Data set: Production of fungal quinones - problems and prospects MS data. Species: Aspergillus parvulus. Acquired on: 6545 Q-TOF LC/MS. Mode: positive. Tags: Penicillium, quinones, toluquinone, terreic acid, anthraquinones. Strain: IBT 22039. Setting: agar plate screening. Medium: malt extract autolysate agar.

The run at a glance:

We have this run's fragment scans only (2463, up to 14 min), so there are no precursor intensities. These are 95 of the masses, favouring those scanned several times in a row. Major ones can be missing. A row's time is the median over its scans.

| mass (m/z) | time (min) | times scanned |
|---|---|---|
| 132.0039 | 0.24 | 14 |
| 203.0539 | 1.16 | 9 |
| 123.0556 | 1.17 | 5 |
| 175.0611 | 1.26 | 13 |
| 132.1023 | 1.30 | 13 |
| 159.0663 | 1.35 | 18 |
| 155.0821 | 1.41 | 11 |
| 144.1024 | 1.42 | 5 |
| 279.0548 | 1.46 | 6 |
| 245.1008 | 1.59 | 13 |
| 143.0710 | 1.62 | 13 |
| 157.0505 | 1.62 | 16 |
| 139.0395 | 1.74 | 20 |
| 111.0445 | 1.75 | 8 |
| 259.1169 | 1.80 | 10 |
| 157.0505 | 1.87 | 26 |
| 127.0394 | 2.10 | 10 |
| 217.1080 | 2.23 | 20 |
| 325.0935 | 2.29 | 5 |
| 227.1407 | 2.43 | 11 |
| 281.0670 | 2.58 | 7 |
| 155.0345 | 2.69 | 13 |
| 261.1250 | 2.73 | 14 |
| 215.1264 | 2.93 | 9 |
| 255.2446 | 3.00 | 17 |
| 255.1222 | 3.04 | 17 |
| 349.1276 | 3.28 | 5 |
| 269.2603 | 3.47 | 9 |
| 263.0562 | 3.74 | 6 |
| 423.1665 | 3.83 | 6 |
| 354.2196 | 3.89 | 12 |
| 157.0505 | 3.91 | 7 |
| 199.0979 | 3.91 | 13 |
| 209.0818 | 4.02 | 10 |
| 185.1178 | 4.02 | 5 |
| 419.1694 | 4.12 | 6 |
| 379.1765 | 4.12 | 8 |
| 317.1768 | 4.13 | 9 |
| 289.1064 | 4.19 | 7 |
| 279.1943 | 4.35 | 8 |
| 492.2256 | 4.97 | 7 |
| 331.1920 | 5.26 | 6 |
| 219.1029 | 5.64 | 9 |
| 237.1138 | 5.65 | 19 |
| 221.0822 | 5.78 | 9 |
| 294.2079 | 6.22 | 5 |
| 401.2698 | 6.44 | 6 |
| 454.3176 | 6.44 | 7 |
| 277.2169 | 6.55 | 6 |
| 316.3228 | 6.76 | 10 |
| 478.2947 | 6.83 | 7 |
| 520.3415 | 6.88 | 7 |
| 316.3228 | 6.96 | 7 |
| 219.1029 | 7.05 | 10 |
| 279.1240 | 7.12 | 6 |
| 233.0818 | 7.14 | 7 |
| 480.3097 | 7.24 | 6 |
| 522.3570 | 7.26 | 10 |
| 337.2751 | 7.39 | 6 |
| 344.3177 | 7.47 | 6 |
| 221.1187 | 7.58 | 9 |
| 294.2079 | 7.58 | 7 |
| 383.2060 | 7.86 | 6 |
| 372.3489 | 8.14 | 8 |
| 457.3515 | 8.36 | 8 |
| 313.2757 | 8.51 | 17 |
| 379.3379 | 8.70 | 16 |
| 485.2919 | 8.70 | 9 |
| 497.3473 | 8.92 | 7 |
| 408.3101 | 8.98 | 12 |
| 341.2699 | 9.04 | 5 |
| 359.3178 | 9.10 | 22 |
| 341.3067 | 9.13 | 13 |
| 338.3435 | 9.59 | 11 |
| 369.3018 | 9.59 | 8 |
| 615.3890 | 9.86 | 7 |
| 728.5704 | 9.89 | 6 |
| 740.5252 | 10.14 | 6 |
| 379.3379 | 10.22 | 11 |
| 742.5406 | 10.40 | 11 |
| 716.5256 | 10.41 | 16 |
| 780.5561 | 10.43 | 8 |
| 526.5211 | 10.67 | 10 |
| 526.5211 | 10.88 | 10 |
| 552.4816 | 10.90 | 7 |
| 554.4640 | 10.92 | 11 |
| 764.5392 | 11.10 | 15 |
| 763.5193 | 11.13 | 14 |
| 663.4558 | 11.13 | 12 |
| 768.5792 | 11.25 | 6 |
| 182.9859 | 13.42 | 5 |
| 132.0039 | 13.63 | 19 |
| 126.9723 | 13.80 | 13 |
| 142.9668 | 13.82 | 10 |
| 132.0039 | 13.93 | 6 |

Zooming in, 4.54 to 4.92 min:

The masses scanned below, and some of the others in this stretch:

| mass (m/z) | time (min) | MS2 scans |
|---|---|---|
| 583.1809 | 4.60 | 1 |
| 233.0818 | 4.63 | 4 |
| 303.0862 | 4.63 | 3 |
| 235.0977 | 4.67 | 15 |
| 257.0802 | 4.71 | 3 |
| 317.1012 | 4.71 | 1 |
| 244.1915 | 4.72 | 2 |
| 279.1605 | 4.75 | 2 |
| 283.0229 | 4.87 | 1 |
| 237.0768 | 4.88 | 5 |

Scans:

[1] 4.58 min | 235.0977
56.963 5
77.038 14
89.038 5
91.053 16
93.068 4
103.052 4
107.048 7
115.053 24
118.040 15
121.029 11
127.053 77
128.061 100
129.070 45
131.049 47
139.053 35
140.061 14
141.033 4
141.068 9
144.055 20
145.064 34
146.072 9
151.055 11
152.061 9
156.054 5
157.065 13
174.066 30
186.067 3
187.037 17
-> Ion C13H15O4+, likely [M+H]+ of C13H14O4; structure open. (p = 0.94).
Annotated peaks:
174.066 = C11H10O2+•
145.064 = C10H9O+ (C3H6O3 lost)
144.055 = C10H8O+•
140.061 = C11H8+•
139.053 = C11H7+
128.061 = C10H8+•
127.053 = C10H7+
118.040 = C8H6O+•
115.053 = C9H7+
107.048 = C7H7O+
91.053 = C7H7+
89.038 = C7H5+
77.038 = C6H5+

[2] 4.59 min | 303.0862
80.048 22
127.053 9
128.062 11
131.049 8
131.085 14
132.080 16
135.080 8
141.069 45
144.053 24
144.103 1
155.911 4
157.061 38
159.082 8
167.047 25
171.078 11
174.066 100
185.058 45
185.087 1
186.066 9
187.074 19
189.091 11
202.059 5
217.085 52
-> The ion is C14H16NaO6+. This ion alone may not settle the call. (p = 0.92).
Annotated peaks:
217.085 = C13H13O3+ (CH3NaO3 lost)
187.074 = C12H11O2+
185.058 = C12H9O2+
174.066 = C11H10O2+•
167.047 = C12H7O+
157.061 = C9H10NaO+
144.053 = C8H9NaO+•
141.069 = C11H9+
135.080 = C9H11O+
131.085 = C10H11+
128.062 = C10H8+•
127.053 = C10H7+

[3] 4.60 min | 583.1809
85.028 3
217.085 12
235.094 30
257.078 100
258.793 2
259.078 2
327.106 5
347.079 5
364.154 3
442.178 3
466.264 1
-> Tentative composition C28H32NaO12+. (p = 0.74).
Annotated peaks:
327.106 = C15H19O8+
235.094 = C13H15O4+
217.085 = C13H13O3+

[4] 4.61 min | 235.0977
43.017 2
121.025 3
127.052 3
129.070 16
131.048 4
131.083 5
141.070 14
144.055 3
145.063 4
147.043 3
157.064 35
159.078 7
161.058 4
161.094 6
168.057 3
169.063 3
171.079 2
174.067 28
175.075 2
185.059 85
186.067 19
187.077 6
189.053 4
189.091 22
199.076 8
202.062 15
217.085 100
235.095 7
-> The ion is C13H15O4+. (p = 1.00).
Annotated peaks:
235.095 = C13H15O4+ precursor
217.085 = C13H13O3+ (H2O lost)
202.062 = C12H10O3+•
186.067 = C12H10O2+•
185.059 = C12H9O2+
174.067 = C11H10O2+•
161.094 = C11H13O+ (C2H2O3 lost)
159.078 = C11H11O+ (C2H4O3 lost)
157.064 = C11H9O+ (C2H6O3 lost)
141.070 = C11H9+ (C2H6O4 lost)
129.070 = C10H9+

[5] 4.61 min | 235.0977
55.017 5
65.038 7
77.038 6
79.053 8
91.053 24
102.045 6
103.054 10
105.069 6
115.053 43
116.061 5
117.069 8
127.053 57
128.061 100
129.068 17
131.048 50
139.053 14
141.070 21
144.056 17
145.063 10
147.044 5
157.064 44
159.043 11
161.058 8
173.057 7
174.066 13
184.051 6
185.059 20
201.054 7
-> The ion is C13H15O4+. (p = 1.00).
Annotated peaks:
201.054 = C12H9O3+
185.059 = C12H9O2+
174.066 = C11H10O2+•
161.058 = C10H9O2+ (C3H6O2 lost)
159.043 = C10H7O2+ (C3H8O2 lost)
157.064 = C11H9O+ (C2H6O3 lost)
145.063 = C10H9O+ (C3H6O3 lost)
144.056 = C10H8O+•
139.053 = C11H7+
131.048 = C9H7O+
129.068 = C10H9+
128.061 = C10H8+•
127.053 = C10H7+
117.069 = C9H9+
115.053 = C9H7+
105.069 = C8H9+
103.054 = C8H7+
91.053 = C7H7+
79.053 = C6H7+
77.038 = C6H5+
65.038 = C5H5+
55.017 = C3H3O+

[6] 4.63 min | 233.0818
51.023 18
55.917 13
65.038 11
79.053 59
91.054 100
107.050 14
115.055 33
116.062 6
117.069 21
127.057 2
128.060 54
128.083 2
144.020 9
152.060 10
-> The ion is C13H13O4+. (p = 0.97).
Annotated peaks:
128.060 = C10H8+•
117.069 = C9H9+
91.054 = C7H7+
79.053 = C6H7+
65.038 = C5H5+
51.023 = C4H3+
Structure candidates for C13H12O4 [M+H]+, most likely first:
Goniothalenol, O=C1C=CC2OC(c3ccccc3)C(O)C2O1: 16%
other: 84%

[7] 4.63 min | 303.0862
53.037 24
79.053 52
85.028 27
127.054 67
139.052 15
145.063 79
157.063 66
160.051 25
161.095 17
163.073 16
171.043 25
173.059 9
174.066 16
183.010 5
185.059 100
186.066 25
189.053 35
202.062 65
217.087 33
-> The ion is C14H16NaO6+. This ion alone may not settle the call. (p = 0.92).
Annotated peaks:
189.053 = C11H9O3+
185.059 = C12H9O2+
174.066 = C11H10O2+•
173.059 = C11H9O2+
171.043 = C11H7O2+
161.095 = C11H13O+
160.051 = C10H8O2+•
157.063 = C11H9O+
145.063 = C10H9O+
127.054 = C10H7+
85.028 = C4H5O2+
79.053 = C6H7+
53.037 = C4H5+

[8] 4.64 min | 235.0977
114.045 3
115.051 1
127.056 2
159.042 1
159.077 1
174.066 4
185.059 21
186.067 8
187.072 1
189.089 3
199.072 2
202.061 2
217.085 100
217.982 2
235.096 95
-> The ion is C13H15O4+. (p = 1.00).
Annotated peaks:
235.096 = C13H15O4+ precursor
217.085 = C13H13O3+ (H2O lost)
185.059 = C12H9O2+

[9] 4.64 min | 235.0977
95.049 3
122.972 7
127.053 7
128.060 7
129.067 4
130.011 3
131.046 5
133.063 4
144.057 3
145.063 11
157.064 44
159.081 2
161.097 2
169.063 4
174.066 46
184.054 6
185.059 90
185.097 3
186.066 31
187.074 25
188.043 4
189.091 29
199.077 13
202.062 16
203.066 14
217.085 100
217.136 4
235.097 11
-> The ion is C13H15O4+. (p = 1.00).
Annotated peaks:
235.097 = C13H15O4+ precursor
217.085 = C13H13O3+ (H2O lost)
202.062 = C12H10O3+•
189.091 = C12H13O2+ (CH2O2 lost)
187.074 = C12H11O2+ (CH4O2 lost)
186.066 = C12H10O2+•
185.059 = C12H9O2+
174.066 = C11H10O2+•
169.063 = C12H9O+
157.064 = C11H9O+ (C2H6O3 lost)
145.063 = C10H9O+ (C3H6O3 lost)
127.053 = C10H7+

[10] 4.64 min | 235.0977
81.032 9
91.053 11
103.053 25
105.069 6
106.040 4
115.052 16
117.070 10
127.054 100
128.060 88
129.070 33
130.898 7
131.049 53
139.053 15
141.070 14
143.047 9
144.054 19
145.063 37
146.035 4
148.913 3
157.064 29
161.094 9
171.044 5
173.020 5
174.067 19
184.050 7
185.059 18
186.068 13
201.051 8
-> The ion is C13H15O4+. (p = 1.00).
Annotated peaks:
185.059 = C12H9O2+
174.067 = C11H10O2+•
171.044 = C11H7O2+
161.094 = C11H13O+ (C2H2O3 lost)
157.064 = C11H9O+ (C2H6O3 lost)
145.063 = C10H9O+ (C3H6O3 lost)
141.070 = C11H9+ (C2H6O4 lost)
139.053 = C11H7+
131.049 = C9H7O+
129.070 = C10H9+
128.060 = C10H8+•
127.054 = C10H7+
117.070 = C9H9+
105.069 = C8H9+
103.053 = C8H7+
91.053 = C7H7+
81.032 = C5H5O+

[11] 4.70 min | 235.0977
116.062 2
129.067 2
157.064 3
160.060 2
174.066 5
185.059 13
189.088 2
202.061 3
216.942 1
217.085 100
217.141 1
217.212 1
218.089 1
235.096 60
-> The ion is C13H15O4+. (p = 1.00).
Annotated peaks:
235.096 = C13H15O4+ precursor
217.085 = C13H13O3+ (H2O lost)
185.059 = C12H9O2+

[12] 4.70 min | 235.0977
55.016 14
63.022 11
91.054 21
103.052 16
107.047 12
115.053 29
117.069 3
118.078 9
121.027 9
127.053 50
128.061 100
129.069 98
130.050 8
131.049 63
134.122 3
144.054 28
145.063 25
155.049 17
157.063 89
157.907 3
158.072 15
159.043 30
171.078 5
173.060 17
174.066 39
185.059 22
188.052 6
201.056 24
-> The ion is C13H15O4+. (p = 1.00).
Annotated peaks:
185.059 = C12H9O2+
174.066 = C11H10O2+•
159.043 = C10H7O2+ (C3H8O2 lost)
158.072 = C11H10O+•
157.063 = C11H9O+ (C2H6O3 lost)
155.049 = C11H7O+
145.063 = C10H9O+ (C3H6O3 lost)
131.049 = C9H7O+
129.069 = C10H9+
128.061 = C10H8+•
127.053 = C10H7+
121.027 = C7H5O2+
115.053 = C9H7+
91.054 = C7H7+
63.022 = C5H3+

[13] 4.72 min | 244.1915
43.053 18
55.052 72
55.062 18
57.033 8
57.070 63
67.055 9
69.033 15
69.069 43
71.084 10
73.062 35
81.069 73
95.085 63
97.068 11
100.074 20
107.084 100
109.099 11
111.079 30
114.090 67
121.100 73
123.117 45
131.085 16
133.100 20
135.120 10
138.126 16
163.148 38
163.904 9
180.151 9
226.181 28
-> The ion is C13H26NO3+. (p = 0.99).
Annotated peaks:
138.126 = C9H16N+
133.100 = C10H13+
131.085 = C10H11+
123.117 = C9H15+
121.100 = C9H13+
114.090 = C6H12NO+
111.079 = C7H11O+
109.099 = C8H13+
107.084 = C8H11+
100.074 = C5H10NO+
95.085 = C7H11+
81.069 = C6H9+
71.084 = C5H11+
69.069 = C5H9+
69.033 = C4H5O+
57.070 = C4H9+
57.033 = C3H5O+
43.053 = C3H7+

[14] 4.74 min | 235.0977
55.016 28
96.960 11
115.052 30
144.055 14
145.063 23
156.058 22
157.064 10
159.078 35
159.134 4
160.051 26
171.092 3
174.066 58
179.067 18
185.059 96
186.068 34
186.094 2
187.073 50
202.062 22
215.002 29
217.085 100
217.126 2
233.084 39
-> The ion is C13H15O4+. (p = 0.99).
Annotated peaks:
217.085 = C13H13O3+ (H2O lost)
202.062 = C12H10O3+•
185.059 = C12H9O2+
174.066 = C11H10O2+•
160.051 = C10H8O2+•
145.063 = C10H9O+ (C3H6O3 lost)
144.055 = C10H8O+•
Structure candidates, most likely first:
leptothalenone A, COc1cc2c(c(O)c1C(C)O)C(=O)CCC2O as [M+H-H2O]+: 5%
2-Methoxyanofinic acid, COc1cc2c(cc1C(=O)O)C=CC(C)(C)O2 as [M+H]+: 4%
Clearanol C, C=C1OC(=O)c2c(O)cc(OC)c(C)c2C1C as [M+H]+: 4%
other: 87%

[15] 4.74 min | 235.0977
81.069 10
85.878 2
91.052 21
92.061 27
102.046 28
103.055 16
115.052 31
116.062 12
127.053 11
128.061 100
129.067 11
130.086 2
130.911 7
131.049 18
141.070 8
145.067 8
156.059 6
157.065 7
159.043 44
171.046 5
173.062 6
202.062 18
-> Ion C13H15O4+, likely [M+H]+ of C13H14O4; structure open. (p = 0.90).
Annotated peaks:
202.062 = C12H10O3+•
159.043 = C10H7O2+ (C3H8O2 lost)
141.070 = C11H9+ (C2H6O4 lost)
131.049 = C9H7O+
128.061 = C10H8+•
127.053 = C10H7+
116.062 = C9H8+•
102.046 = C8H6+•
92.061 = C7H8+•
81.069 = C6H9+

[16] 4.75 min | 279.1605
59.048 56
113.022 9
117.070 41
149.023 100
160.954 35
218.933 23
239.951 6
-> Ion C16H23O4+, likely [M+H]+ of C16H22O4; structure open. (p = 0.94). Class: Benzene and substituted derivatives.
Annotated peaks:
149.023 = C8H5O3+
117.070 = C9H9+
59.048 = C3H7O+
Structure candidates for C16H22O4 [M+H]+, most likely first:
Octyl hydrogen phthalate, CCCCCCCCOC(=O)c1ccccc1C(=O)O: 18%
Diisobutyl phthalate, CC(C)COC(=O)c1ccccc1C(=O)OCC(C)C: 5%
Dibutyl phthalate, CCCCOC(=O)c1ccccc1C(=O)OCCCC: 3%
other: 74%

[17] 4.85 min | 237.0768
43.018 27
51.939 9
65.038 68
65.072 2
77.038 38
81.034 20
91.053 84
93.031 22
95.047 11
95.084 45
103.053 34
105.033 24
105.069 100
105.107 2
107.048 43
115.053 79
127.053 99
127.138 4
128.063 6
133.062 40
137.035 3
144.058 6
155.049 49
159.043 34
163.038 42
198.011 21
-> The ion is C12H13O5+. (p = 0.97).
Annotated peaks:
163.038 = C9H7O3+ (C3H6O2 lost)
159.043 = C10H7O2+ (C2H6O3 lost)
155.049 = C11H7O+
127.053 = C10H7+
115.053 = C9H7+
107.048 = C7H7O+
105.069 = C8H9+
105.033 = C7H5O+
103.053 = C8H7+
91.053 = C7H7+
77.038 = C6H5+
65.038 = C5H5+
43.018 = C2H3O+

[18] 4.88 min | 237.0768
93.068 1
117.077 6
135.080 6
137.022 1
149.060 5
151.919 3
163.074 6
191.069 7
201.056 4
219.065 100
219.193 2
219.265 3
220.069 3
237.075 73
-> Ion C12H13O5+, likely [M+H]+ of C12H12O5; structure open. (p = 0.88).
Annotated peaks:
237.075 = C12H13O5+ precursor
219.065 = C12H11O4+ (H2O lost)
191.069 = C11H11O3+ (CH2O2 lost)
163.074 = C10H11O2+ (C2H2O3 lost)
149.060 = C9H9O2+ (C3H4O3 lost)
135.080 = C9H11O+

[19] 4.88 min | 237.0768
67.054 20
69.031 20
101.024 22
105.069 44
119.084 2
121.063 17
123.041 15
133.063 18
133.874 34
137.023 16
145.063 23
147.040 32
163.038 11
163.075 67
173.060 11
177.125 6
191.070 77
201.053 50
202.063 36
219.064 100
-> Ion C12H13O5+, likely [M+H]+ of C12H12O5; structure open. (p = 0.79).
Annotated peaks:
219.064 = C12H11O4+ (H2O lost)
201.053 = C12H9O3+ (2 H2O lost)
191.070 = C11H11O3+ (CH2O2 lost)
163.075 = C10H11O2+ (C2H2O3 lost)
163.038 = C9H7O3+ (C3H6O2 lost)
145.063 = C10H9O+ (C2H4O4 lost)
137.023 = C7H5O3+
133.063 = C9H9O+
121.063 = C8H9O+
105.069 = C8H9+
67.054 = C5H7+

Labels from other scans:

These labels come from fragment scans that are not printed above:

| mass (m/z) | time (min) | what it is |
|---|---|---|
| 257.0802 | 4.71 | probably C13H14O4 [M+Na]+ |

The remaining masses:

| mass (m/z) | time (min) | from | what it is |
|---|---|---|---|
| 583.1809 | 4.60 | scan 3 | tentatively C28H32NaO12+ |
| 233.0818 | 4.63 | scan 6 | C13H13O4+ |
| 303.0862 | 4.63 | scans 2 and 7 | probably C14H16NaO6+ |
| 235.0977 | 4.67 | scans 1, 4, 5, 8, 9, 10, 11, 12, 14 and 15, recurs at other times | probably C13H14O4 [M+H]+ (perhaps background, or a peak's tail) |
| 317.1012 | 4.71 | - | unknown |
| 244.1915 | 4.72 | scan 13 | C13H26NO3+ |
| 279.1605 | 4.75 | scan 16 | probably C16H22O4 [M+H]+ |
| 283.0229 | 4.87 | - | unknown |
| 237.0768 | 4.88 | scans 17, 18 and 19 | probably C12H12O5 [M+H]+ |